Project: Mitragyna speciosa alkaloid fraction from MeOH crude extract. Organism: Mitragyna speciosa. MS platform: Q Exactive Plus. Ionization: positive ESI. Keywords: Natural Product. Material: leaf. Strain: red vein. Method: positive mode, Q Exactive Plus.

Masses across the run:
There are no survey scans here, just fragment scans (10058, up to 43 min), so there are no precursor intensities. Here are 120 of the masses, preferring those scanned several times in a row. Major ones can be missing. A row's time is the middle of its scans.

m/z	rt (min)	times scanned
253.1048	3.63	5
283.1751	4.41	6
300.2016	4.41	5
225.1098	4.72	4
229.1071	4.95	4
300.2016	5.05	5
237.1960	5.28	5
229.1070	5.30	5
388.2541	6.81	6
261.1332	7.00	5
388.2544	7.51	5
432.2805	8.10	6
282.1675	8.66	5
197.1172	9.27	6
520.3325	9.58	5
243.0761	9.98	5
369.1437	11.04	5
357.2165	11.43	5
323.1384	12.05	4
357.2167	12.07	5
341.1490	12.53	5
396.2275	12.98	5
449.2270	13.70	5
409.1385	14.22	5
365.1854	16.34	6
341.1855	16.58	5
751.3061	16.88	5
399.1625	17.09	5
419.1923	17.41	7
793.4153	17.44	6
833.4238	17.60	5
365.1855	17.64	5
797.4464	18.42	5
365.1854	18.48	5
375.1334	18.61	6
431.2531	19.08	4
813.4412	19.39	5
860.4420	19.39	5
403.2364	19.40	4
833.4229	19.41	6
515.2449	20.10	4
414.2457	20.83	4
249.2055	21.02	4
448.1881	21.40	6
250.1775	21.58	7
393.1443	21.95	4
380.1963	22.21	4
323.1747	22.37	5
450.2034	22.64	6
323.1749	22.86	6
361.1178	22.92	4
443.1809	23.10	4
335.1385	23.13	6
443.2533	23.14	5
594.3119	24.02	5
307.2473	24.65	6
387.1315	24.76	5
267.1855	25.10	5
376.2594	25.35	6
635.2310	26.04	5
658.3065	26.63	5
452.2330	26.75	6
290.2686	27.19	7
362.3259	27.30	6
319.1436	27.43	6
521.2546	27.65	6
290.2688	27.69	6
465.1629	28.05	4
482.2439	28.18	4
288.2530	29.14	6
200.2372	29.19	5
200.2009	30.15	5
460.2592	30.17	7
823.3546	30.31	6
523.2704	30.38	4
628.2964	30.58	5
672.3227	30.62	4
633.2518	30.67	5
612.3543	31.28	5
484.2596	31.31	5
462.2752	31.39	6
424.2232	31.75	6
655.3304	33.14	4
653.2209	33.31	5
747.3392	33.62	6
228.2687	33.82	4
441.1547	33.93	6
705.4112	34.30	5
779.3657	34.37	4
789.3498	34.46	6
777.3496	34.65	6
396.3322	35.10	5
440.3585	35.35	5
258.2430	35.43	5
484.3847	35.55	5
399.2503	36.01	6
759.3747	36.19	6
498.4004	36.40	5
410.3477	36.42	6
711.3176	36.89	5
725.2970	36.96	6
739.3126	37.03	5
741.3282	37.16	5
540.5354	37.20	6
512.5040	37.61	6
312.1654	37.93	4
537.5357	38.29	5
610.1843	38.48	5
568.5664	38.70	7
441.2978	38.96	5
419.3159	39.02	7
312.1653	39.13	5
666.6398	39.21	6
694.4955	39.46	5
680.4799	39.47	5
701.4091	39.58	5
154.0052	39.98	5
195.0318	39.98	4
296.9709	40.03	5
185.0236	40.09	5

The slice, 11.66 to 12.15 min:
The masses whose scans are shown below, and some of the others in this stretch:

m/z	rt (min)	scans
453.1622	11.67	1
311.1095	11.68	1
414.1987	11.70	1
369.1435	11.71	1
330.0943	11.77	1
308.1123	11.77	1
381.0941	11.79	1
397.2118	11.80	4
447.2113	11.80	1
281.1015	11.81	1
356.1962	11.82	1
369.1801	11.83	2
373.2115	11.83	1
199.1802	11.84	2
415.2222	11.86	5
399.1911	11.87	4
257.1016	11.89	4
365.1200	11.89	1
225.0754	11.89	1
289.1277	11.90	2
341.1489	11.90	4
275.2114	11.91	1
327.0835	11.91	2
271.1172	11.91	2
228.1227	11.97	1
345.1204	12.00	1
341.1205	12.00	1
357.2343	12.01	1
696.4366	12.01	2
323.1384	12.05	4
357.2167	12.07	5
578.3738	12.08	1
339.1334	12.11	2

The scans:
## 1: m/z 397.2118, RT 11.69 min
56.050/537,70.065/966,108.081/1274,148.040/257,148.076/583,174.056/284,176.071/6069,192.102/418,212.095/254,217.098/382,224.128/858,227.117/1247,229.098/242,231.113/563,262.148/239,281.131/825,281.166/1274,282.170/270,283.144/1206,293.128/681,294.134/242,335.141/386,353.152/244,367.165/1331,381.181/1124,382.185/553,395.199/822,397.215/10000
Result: Likely formula C23H28N2O4 ([M+H]+, ion C23H29N2O4+).
Peak formulas, by exact mass: 397.215 = precursor | 381.181 = C22H25N2O4+ | 367.165 = C21H23N2O4+ | 353.152 = C20H21N2O4+ | 335.141 = C20H19N2O3+ | 293.128 = C18H17N2O2+ | 283.144 = C17H19N2O2+ | 281.166 = C18H21N2O+ | 231.113 = C13H15N2O2+ | 227.117 = C14H15N2O+ | 224.128 = C12H18NO3+ | 217.098 = C12H13N2O2+ | 192.102 = C11H14NO2+ | 176.071 = C10H10NO2+ | 174.056 = C10H8NO2+ | 148.076 = C9H10NO+ | 148.040 = C8H6NO2+ | 108.081 = C7H10N+ | 70.065 = C4H8N+ | 56.050 = C3H6N+

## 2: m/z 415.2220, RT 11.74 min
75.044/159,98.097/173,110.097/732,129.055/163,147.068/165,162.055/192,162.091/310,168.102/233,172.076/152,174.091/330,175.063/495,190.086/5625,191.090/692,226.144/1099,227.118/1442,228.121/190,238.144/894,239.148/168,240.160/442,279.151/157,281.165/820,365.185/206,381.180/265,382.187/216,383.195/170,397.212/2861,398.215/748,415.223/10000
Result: [M+H]+, C23H30N2O5, CCC1CN2CCC3(O)C(=Nc4cccc(OC)c43)C2CC1C(=COC)C(=O)OC, 7-Hydroxymitragynine [level 2].
Peak formulas, by exact mass: 415.223 = precursor | 397.212 = C23H29N2O4+ | 381.180 = C22H25N2O4+ | 281.165 = C18H21N2O+ | 240.160 = C13H22NO3+ | 238.144 = C13H20NO3+ | 227.118 = C14H15N2O+ | 226.144 = C12H20NO3+ | 190.086 = C11H12NO2+ | 174.091 = C11H12NO+ | 172.076 = C11H10NO+ | 168.102 = C9H14NO2+ | 162.091 = C10H12NO+ | 162.055 = C9H8NO2+ | 129.055 = C6H9O3+ | 110.097 = C7H12N+ | 98.097 = C6H12N+

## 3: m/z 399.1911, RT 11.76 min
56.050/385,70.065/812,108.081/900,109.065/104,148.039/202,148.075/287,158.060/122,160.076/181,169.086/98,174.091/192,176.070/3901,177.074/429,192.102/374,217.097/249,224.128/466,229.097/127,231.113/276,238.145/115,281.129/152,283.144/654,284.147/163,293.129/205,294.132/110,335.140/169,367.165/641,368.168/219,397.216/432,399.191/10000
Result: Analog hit: Isocorynoxeine | C=CC1CN2CCC3(C(=O)Nc4ccccc43)C2CC1C(=COC)C(=O)OC | [M+H]+ | delta +15.9949 | +O. Formula C22H26N2O5, [M+H]+. Treat the relationship as a lead only.
Peak formulas, by exact mass: 399.191 = precursor | 367.165 = C21H23N2O4+ | 335.140 = C20H19N2O3+ | 283.144 = C17H19N2O2+ | 281.129 = C17H17N2O2+ | 231.113 = C13H15N2O2+ | 229.097 = C13H13N2O2+ | 224.128 = C12H18NO3+ | 217.097 = C12H13N2O2+ | 192.102 = C11H14NO2+ | 176.070 = C10H10NO2+ | 174.091 = C11H12NO+ | 169.086 = C9H13O3+ | 160.076 = C10H10NO+ | 158.060 = C10H8NO+ | 148.075 = C9H10NO+ | 148.039 = C8H6NO2+ | 109.065 = C7H9O+ | 108.081 = C7H10N+ | 70.065 = C4H8N+ | 56.050 = C3H6N+

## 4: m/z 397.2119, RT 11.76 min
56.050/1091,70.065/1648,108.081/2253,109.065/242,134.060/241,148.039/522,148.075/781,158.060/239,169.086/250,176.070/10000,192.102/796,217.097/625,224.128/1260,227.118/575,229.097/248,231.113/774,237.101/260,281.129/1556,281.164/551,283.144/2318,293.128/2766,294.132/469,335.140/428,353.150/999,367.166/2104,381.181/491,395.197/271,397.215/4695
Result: Likely formula C23H28N2O4 ([M+H]+, ion C23H29N2O4+).
Peak formulas, by exact mass: 397.215 = precursor | 381.181 = C22H25N2O4+ | 367.166 = C21H23N2O4+ | 353.150 = C20H21N2O4+ | 335.140 = C20H19N2O3+ | 293.128 = C18H17N2O2+ | 283.144 = C17H19N2O2+ | 281.164 = C18H21N2O+ | 281.129 = C17H17N2O2+ | 231.113 = C13H15N2O2+ | 227.118 = C14H15N2O+ | 224.128 = C12H18NO3+ | 217.097 = C12H13N2O2+ | 192.102 = C11H14NO2+ | 176.070 = C10H10NO2+ | 148.075 = C9H10NO+ | 148.039 = C8H6NO2+ | 108.081 = C7H10N+ | 70.065 = C4H8N+ | 56.050 = C3H6N+

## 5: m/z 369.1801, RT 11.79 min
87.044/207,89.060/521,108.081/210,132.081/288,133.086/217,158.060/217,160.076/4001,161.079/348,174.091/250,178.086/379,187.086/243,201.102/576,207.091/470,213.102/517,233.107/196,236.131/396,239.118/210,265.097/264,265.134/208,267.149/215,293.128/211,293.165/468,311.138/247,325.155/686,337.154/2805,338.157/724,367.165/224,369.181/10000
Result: Formula C21H24N2O4, ion [M+H]+. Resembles Mitraphylline (COC(=O)C1=COC(C)C2CN3CCC4(C(=O)Nc5ccccc54)C3CC12) but not peak for peak; possibly an isomer. Class: Organoheterocyclic compounds > Indolizidines.
Peak formulas, by exact mass: 369.181 = precursor | 337.154 = C20H21N2O3+ | 325.155 = C19H21N2O3+ | 293.128 = C18H17N2O2+ | 267.149 = C17H19N2O+ | 265.134 = C17H17N2O+ | 265.097 = C16H13N2O2+ | 239.118 = C15H15N2O+ | 213.102 = C13H13N2O+ | 201.102 = C12H13N2O+ | 187.086 = C11H11N2O+ | 178.086 = C10H12NO2+ | 160.076 = C10H10NO+ | 158.060 = C10H8NO+ | 132.081 = C9H10N+ | 108.081 = C7H10N+

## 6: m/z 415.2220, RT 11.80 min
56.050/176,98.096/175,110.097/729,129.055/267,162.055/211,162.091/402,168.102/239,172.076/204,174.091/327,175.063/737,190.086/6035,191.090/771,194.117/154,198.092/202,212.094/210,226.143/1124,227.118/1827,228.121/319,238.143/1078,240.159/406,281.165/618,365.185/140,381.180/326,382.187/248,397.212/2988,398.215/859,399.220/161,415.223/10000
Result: Neutral formula C23H30N2O5 ([M+H]+); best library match 7-Hydroxymitragynine, SMILES CCC1CN2CCC3(O)C(=Nc4cccc(OC)c43)C2CC1C(=COC)C(=O)OC. Stereochemistry is not determined.
Peak formulas, by exact mass: 415.223 = precursor | 397.212 = C23H29N2O4+ | 381.180 = C22H25N2O4+ | 281.165 = C18H21N2O+ | 240.159 = C13H22NO3+ | 238.143 = C13H20NO3+ | 227.118 = C14H15N2O+ | 226.143 = C12H20NO3+ | 194.117 = C11H16NO2+ | 190.086 = C11H12NO2+ | 175.063 = C10H9NO2+• | 174.091 = C11H12NO+ | 172.076 = C11H10NO+ | 168.102 = C9H14NO2+ | 162.091 = C10H12NO+ | 162.055 = C9H8NO2+ | 129.055 = C6H9O3+ | 110.097 = C7H12N+ | 98.096 = C6H12N+

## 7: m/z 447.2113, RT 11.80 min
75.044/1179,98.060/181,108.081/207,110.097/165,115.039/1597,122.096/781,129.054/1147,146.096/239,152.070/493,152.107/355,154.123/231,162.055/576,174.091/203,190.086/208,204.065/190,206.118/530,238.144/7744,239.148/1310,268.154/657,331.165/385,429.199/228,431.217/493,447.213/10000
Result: Ion formula probably C23H31N2O7+. This ion alone may not settle the call.
Peak formulas, by exact mass: 447.213 = precursor | 331.165 = C18H23N2O4+ | 268.154 = C14H22NO4+ | 238.144 = C13H20NO3+ | 206.118 = C12H16NO2+ | 162.055 = C9H8NO2+ | 152.107 = C9H14NO+ | 152.070 = C8H10NO2+ | 129.054 = C6H9O3+ | 122.096 = C8H12N+ | 115.039 = C5H7O3+ | 75.044 = C3H7O2+

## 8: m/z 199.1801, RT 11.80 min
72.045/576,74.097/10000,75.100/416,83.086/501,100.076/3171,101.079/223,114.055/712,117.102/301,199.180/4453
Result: Likely formula C11H22N2O ([M+H]+, ion C11H23N2O+).
Peak formulas, by exact mass: 199.180 = precursor | 100.076 = C5H10NO+ | 83.086 = C6H11+ | 74.097 = C4H12N+ | 72.045 = C3H6NO+
Candidates for C11H22N2O [M+H]+, with the chance of each: 3-cyclohexyl-1,1-diethylurea, CCN(CC)C(=O)NC1CCCCC1 (0.20) | other (0.80)

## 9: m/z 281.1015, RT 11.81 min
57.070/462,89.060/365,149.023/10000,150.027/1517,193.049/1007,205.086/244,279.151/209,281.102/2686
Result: Formula only (level 4): ion C14H17O6+; adduct uncertain.
Peak formulas, by exact mass: 281.102 = precursor | 193.049 = C10H9O4+ | 149.023 = C8H5O3+ | 57.070 = C4H9+

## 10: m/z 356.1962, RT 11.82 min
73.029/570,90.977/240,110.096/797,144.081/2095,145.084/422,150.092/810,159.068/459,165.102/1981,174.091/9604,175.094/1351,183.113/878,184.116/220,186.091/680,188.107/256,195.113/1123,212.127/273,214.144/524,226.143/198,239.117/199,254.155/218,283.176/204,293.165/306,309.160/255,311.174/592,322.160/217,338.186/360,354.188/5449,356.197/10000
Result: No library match. Formula: undetermined. Fragments with one fitting formula: 150.092 C9H12NO+, 144.081 C10H10N+, 110.096 C7H12N+, 73.029 C3H5O2+.

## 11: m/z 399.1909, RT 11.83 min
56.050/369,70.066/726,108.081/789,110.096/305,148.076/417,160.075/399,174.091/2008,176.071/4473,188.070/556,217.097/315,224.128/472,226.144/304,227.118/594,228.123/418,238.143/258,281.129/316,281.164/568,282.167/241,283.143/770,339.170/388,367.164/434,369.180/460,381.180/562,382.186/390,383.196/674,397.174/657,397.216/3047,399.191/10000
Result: Likely formula C22H26N2O5 ([M+H]+, ion C22H27N2O5+).
Peak formulas, by exact mass: 399.191 = precursor | 381.180 = C22H25N2O4+ | 369.180 = C21H25N2O4+ | 367.164 = C21H23N2O4+ | 339.170 = C20H23N2O3+ | 283.143 = C17H19N2O2+ | 281.164 = C18H21N2O+ | 281.129 = C17H17N2O2+ | 238.143 = C13H20NO3+ | 228.123 = C11H18NO4+ | 227.118 = C14H15N2O+ | 226.144 = C12H20NO3+ | 224.128 = C12H18NO3+ | 217.097 = C12H13N2O2+ | 188.070 = C11H10NO2+ | 176.071 = C10H10NO2+ | 174.091 = C11H12NO+ | 160.075 = C10H10NO+ | 148.076 = C9H10NO+ | 110.096 = C7H12N+ | 108.081 = C7H10N+ | 70.066 = C4H8N+ | 56.050 = C3H6N+

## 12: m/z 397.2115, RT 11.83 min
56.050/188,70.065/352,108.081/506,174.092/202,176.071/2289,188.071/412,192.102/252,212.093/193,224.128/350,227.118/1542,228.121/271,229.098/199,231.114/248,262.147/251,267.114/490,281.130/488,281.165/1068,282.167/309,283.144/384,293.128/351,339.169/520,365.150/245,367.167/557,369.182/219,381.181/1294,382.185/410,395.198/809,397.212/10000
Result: Likely formula C23H28N2O4 ([M+H]+, ion C23H29N2O4+).
Peak formulas, by exact mass: 397.212 = precursor | 381.181 = C22H25N2O4+ | 369.182 = C21H25N2O4+ | 367.167 = C21H23N2O4+ | 339.169 = C20H23N2O3+ | 293.128 = C18H17N2O2+ | 283.144 = C17H19N2O2+ | 281.165 = C18H21N2O+ | 281.130 = C17H17N2O2+ | 267.114 = C16H15N2O2+ | 262.147 = C18H18N2+• | 231.114 = C13H15N2O2+ | 229.098 = C13H13N2O2+ | 227.118 = C14H15N2O+ | 224.128 = C12H18NO3+ | 212.093 = C10H14NO4+ | 192.102 = C11H14NO2+ | 188.071 = C11H10NO2+ | 176.071 = C10H10NO2+ | 174.092 = C11H12NO+ | 108.081 = C7H10N+ | 70.065 = C4H8N+ | 56.050 = C3H6N+

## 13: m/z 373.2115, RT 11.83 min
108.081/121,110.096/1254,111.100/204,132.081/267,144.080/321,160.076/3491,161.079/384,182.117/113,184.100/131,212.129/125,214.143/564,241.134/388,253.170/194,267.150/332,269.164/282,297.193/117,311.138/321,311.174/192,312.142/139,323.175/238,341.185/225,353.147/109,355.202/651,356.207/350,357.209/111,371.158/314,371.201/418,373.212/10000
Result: Likely formula C21H28N2O4 ([M+H]+, ion C21H29N2O4+).
Peak formulas, by exact mass: 373.212 = precursor | 355.202 = C21H27N2O3+ | 341.185 = C20H25N2O3+ | 323.175 = C20H23N2O2+ | 311.174 = C19H23N2O2+ | 311.138 = C18H19N2O3+ | 269.164 = C17H21N2O+ | 267.150 = C17H19N2O+ | 253.170 = C17H21N2+ | 241.134 = C15H17N2O+ | 214.143 = C11H20NO3+ | 160.076 = C10H10NO+ | 144.080 = C10H10N+ | 132.081 = C9H10N+ | 110.096 = C7H12N+

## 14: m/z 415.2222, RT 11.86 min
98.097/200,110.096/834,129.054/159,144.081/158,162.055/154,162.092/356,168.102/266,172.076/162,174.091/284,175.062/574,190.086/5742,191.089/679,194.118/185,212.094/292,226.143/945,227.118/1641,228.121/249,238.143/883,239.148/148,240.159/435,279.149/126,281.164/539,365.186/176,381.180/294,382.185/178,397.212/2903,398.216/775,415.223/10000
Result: 7-Hydroxymitragynine, C23H30N2O5, [M+H]+, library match (level 2). SMILES CCC1CN2CCC3(O)C(=Nc4cccc(OC)c43)C2CC1C(=COC)C(=O)OC. Class: Alkaloids and derivatives / Corynanthean-type alkaloids.
Peak formulas, by exact mass: 415.223 = precursor | 397.212 = C23H29N2O4+ | 381.180 = C22H25N2O4+ | 281.164 = C18H21N2O+ | 240.159 = C13H22NO3+ | 238.143 = C13H20NO3+ | 227.118 = C14H15N2O+ | 226.143 = C12H20NO3+ | 194.118 = C11H16NO2+ | 190.086 = C11H12NO2+ | 174.091 = C11H12NO+ | 172.076 = C11H10NO+ | 168.102 = C9H14NO2+ | 162.092 = C10H12NO+ | 162.055 = C9H8NO2+ | 144.081 = C10H10N+ | 129.054 = C6H9O3+ | 110.096 = C7H12N+ | 98.097 = C6H12N+

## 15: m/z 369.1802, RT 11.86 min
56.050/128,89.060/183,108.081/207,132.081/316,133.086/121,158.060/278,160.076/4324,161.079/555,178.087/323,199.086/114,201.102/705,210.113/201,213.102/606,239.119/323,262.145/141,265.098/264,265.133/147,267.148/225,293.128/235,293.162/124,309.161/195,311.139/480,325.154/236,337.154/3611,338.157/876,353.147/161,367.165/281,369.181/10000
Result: Neutral formula C21H24N2O4 ([M+H]+); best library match Mitraphylline, SMILES O=C(OC)C1=COC(C)C2CN3CCC4(C(=O)Nc5ccccc54)C3CC12. Isomers are not excluded. Compound class: Indolizidines.
Peak formulas, by exact mass: 369.181 = precursor | 337.154 = C20H21N2O3+ | 325.154 = C19H21N2O3+ | 309.161 = C19H21N2O2+ | 293.128 = C18H17N2O2+ | 267.148 = C17H19N2O+ | 265.133 = C17H17N2O+ | 265.098 = C16H13N2O2+ | 239.119 = C15H15N2O+ | 213.102 = C13H13N2O+ | 210.113 = C11H16NO3+ | 201.102 = C12H13N2O+ | 178.087 = C10H12NO2+ | 160.076 = C10H10NO+ | 158.060 = C10H8NO+ | 132.081 = C9H10N+ | 108.081 = C7H10N+ | 56.050 = C3H6N+

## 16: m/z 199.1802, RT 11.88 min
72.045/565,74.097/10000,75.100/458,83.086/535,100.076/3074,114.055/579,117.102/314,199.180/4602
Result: Likely formula C11H22N2O ([M+H]+, ion C11H23N2O+). Likely class: Organic carbonic acids and derivatives.
Peak formulas, by exact mass: 199.180 = precursor | 100.076 = C5H10NO+ | 83.086 = C6H11+ | 74.097 = C4H12N+ | 72.045 = C3H6NO+
Candidates for C11H22N2O [M+H]+, with the chance of each: 3-cyclohexyl-1,1-diethylurea, CCN(CC)C(=O)NC1CCCCC1 (0.20) | other (0.80)

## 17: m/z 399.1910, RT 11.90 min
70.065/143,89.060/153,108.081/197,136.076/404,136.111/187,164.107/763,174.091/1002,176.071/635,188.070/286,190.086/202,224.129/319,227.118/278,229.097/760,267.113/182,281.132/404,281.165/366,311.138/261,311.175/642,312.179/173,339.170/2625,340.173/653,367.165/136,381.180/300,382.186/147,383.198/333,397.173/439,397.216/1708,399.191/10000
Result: Likely formula C22H26N2O5 ([M+H]+, ion C22H27N2O5+).
Peak formulas, by exact mass: 399.191 = precursor | 381.180 = C22H25N2O4+ | 367.165 = C21H23N2O4+ | 339.170 = C20H23N2O3+ | 311.175 = C19H23N2O2+ | 311.138 = C18H19N2O3+ | 281.165 = C18H21N2O+ | 267.113 = C16H15N2O2+ | 229.097 = C13H13N2O2+ | 227.118 = C14H15N2O+ | 224.129 = C12H18NO3+ | 190.086 = C11H12NO2+ | 188.070 = C11H10NO2+ | 176.071 = C10H10NO2+ | 174.091 = C11H12NO+ | 164.107 = C10H14NO+ | 136.111 = C9H14N+ | 136.076 = C8H10NO+ | 108.081 = C7H10N+ | 70.065 = C4H8N+
Candidates for C22H26N2O5 [M+H]+, with the chance of each: CCC1CC2CC3(C(=O)OC)C4=Nc5ccc(OC)cc5C4(O)CCN(C2=O)C13 (in silico) (0.19) | CCC1CC2CN(C=O)C1C(C(=O)OC)(c1[nH]c3ccc(OC)cc3c1C=O)C2 (0.04) | other (0.77)

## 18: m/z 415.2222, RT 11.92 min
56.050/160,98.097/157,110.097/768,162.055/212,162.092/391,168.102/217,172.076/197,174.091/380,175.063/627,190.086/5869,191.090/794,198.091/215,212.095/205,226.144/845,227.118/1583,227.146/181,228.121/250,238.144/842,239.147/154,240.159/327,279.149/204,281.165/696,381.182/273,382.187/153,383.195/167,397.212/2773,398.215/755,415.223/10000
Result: Neutral formula C23H30N2O5 ([M+H]+); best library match 7-Hydroxymitragynine, SMILES CCC1CN2CCC3(O)C(=Nc4cccc(OC)c43)C2CC1C(=COC)C(=O)OC. Class: Alkaloids and derivatives > Corynanthean-type alkaloids.
Peak formulas, by exact mass: 415.223 = precursor | 397.212 = C23H29N2O4+ | 381.182 = C22H25N2O4+ | 281.165 = C18H21N2O+ | 240.159 = C13H22NO3+ | 238.144 = C13H20NO3+ | 227.118 = C14H15N2O+ | 226.144 = C12H20NO3+ | 190.086 = C11H12NO2+ | 175.063 = C10H9NO2+• | 174.091 = C11H12NO+ | 172.076 = C11H10NO+ | 168.102 = C9H14NO2+ | 162.092 = C10H12NO+ | 162.055 = C9H8NO2+ | 110.097 = C7H12N+ | 98.097 = C6H12N+

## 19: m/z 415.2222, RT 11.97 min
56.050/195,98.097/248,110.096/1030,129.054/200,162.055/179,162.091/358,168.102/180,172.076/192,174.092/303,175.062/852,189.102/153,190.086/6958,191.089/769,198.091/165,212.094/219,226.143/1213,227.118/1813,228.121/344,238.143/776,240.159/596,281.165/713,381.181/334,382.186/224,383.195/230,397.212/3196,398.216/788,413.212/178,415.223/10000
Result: [M+H]+ of 7-Hydroxymitragynine (C23H30N2O5); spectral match. CCC1CN2CCC3(O)C(=Nc4cccc(OC)c43)C2CC1C(=COC)C(=O)OC. Belongs to Corynanthean-type alkaloids.
Peak formulas, by exact mass: 415.223 = precursor | 397.212 = C23H29N2O4+ | 381.181 = C22H25N2O4+ | 281.165 = C18H21N2O+ | 240.159 = C13H22NO3+ | 238.143 = C13H20NO3+ | 227.118 = C14H15N2O+ | 226.143 = C12H20NO3+ | 190.086 = C11H12NO2+ | 175.062 = C10H9NO2+• | 174.092 = C11H12NO+ | 172.076 = C11H10NO+ | 168.102 = C9H14NO2+ | 162.091 = C10H12NO+ | 162.055 = C9H8NO2+ | 129.054 = C6H9O3+ | 110.096 = C7H12N+ | 98.097 = C6H12N+

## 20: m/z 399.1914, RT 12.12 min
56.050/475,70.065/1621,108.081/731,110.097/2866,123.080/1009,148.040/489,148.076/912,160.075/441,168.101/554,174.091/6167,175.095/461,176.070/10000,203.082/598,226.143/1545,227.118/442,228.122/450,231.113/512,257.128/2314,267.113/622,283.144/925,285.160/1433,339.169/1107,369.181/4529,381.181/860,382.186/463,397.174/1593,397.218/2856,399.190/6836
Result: Likely formula C22H26N2O5 ([M+H]+, ion C22H27N2O5+).
Peak formulas, by exact mass: 399.190 = precursor | 381.181 = C22H25N2O4+ | 369.181 = C21H25N2O4+ | 339.169 = C20H23N2O3+ | 285.160 = C17H21N2O2+ | 283.144 = C17H19N2O2+ | 267.113 = C16H15N2O2+ | 257.128 = C15H17N2O2+ | 231.113 = C13H15N2O2+ | 227.118 = C14H15N2O+ | 226.143 = C12H20NO3+ | 203.082 = C11H11N2O2+ | 176.070 = C10H10NO2+ | 174.091 = C11H12NO+ | 168.101 = C9H14NO2+ | 160.075 = C10H10NO+ | 148.076 = C9H10NO+ | 148.040 = C8H6NO2+ | 123.080 = C8H11O+ | 110.097 = C7H12N+ | 108.081 = C7H10N+ | 70.065 = C4H8N+ | 56.050 = C3H6N+

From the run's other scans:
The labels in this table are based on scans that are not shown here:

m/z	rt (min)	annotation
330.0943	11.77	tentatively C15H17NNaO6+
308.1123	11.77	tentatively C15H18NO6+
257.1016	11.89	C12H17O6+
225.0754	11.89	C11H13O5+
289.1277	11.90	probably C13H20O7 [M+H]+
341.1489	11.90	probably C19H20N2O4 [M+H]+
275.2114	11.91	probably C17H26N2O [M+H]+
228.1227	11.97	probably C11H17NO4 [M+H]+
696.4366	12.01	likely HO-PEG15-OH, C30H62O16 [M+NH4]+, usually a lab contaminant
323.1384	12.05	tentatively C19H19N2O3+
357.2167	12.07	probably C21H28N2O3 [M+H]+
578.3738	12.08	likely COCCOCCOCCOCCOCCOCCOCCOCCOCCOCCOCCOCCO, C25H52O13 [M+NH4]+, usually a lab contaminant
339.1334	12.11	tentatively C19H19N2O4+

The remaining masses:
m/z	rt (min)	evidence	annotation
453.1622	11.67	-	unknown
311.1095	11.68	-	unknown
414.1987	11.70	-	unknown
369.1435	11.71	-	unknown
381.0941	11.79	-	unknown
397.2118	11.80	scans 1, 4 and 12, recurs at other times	probably C23H28N2O4 [M+H]+ (perhaps background, or a peak's tail)
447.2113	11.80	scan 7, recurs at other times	tentatively C23H31N2O7+ (perhaps background, or a peak's tail)
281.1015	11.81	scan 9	C14H17O6+
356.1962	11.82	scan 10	unknown
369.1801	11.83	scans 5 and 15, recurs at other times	putatively Mitraphylline, C21H24N2O4 [M+H]+ (perhaps background, or a peak's tail)
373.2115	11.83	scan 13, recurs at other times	probably C21H28N2O4 [M+H]+ (perhaps background, or a peak's tail)
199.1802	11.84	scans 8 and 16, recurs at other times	probably C11H22N2O [M+H]+ (perhaps background, or a peak's tail)
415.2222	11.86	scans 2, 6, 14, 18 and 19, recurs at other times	putatively 7-Hydroxymitragynine, C23H30N2O5 [M+H]+ (perhaps background, or a peak's tail)
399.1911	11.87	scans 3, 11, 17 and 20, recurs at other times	probably C22H26N2O5 [M+H]+ (perhaps background, or a peak's tail)
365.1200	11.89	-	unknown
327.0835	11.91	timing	probably [M+K]+ of the molecule that gives 289.1277 (C13H20O7)
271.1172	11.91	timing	probably [M+H-H2O]+ of the molecule that gives 289.1277 (C13H20O7)
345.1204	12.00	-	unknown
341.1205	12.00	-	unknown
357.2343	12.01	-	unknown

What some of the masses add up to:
- At 11.90 min, 3 masses probably come from one molecule, C13H20O7: 289.1277 [M+H]+, 327.0835 [M+K]+ and 271.1172 [M+H-H2O]+.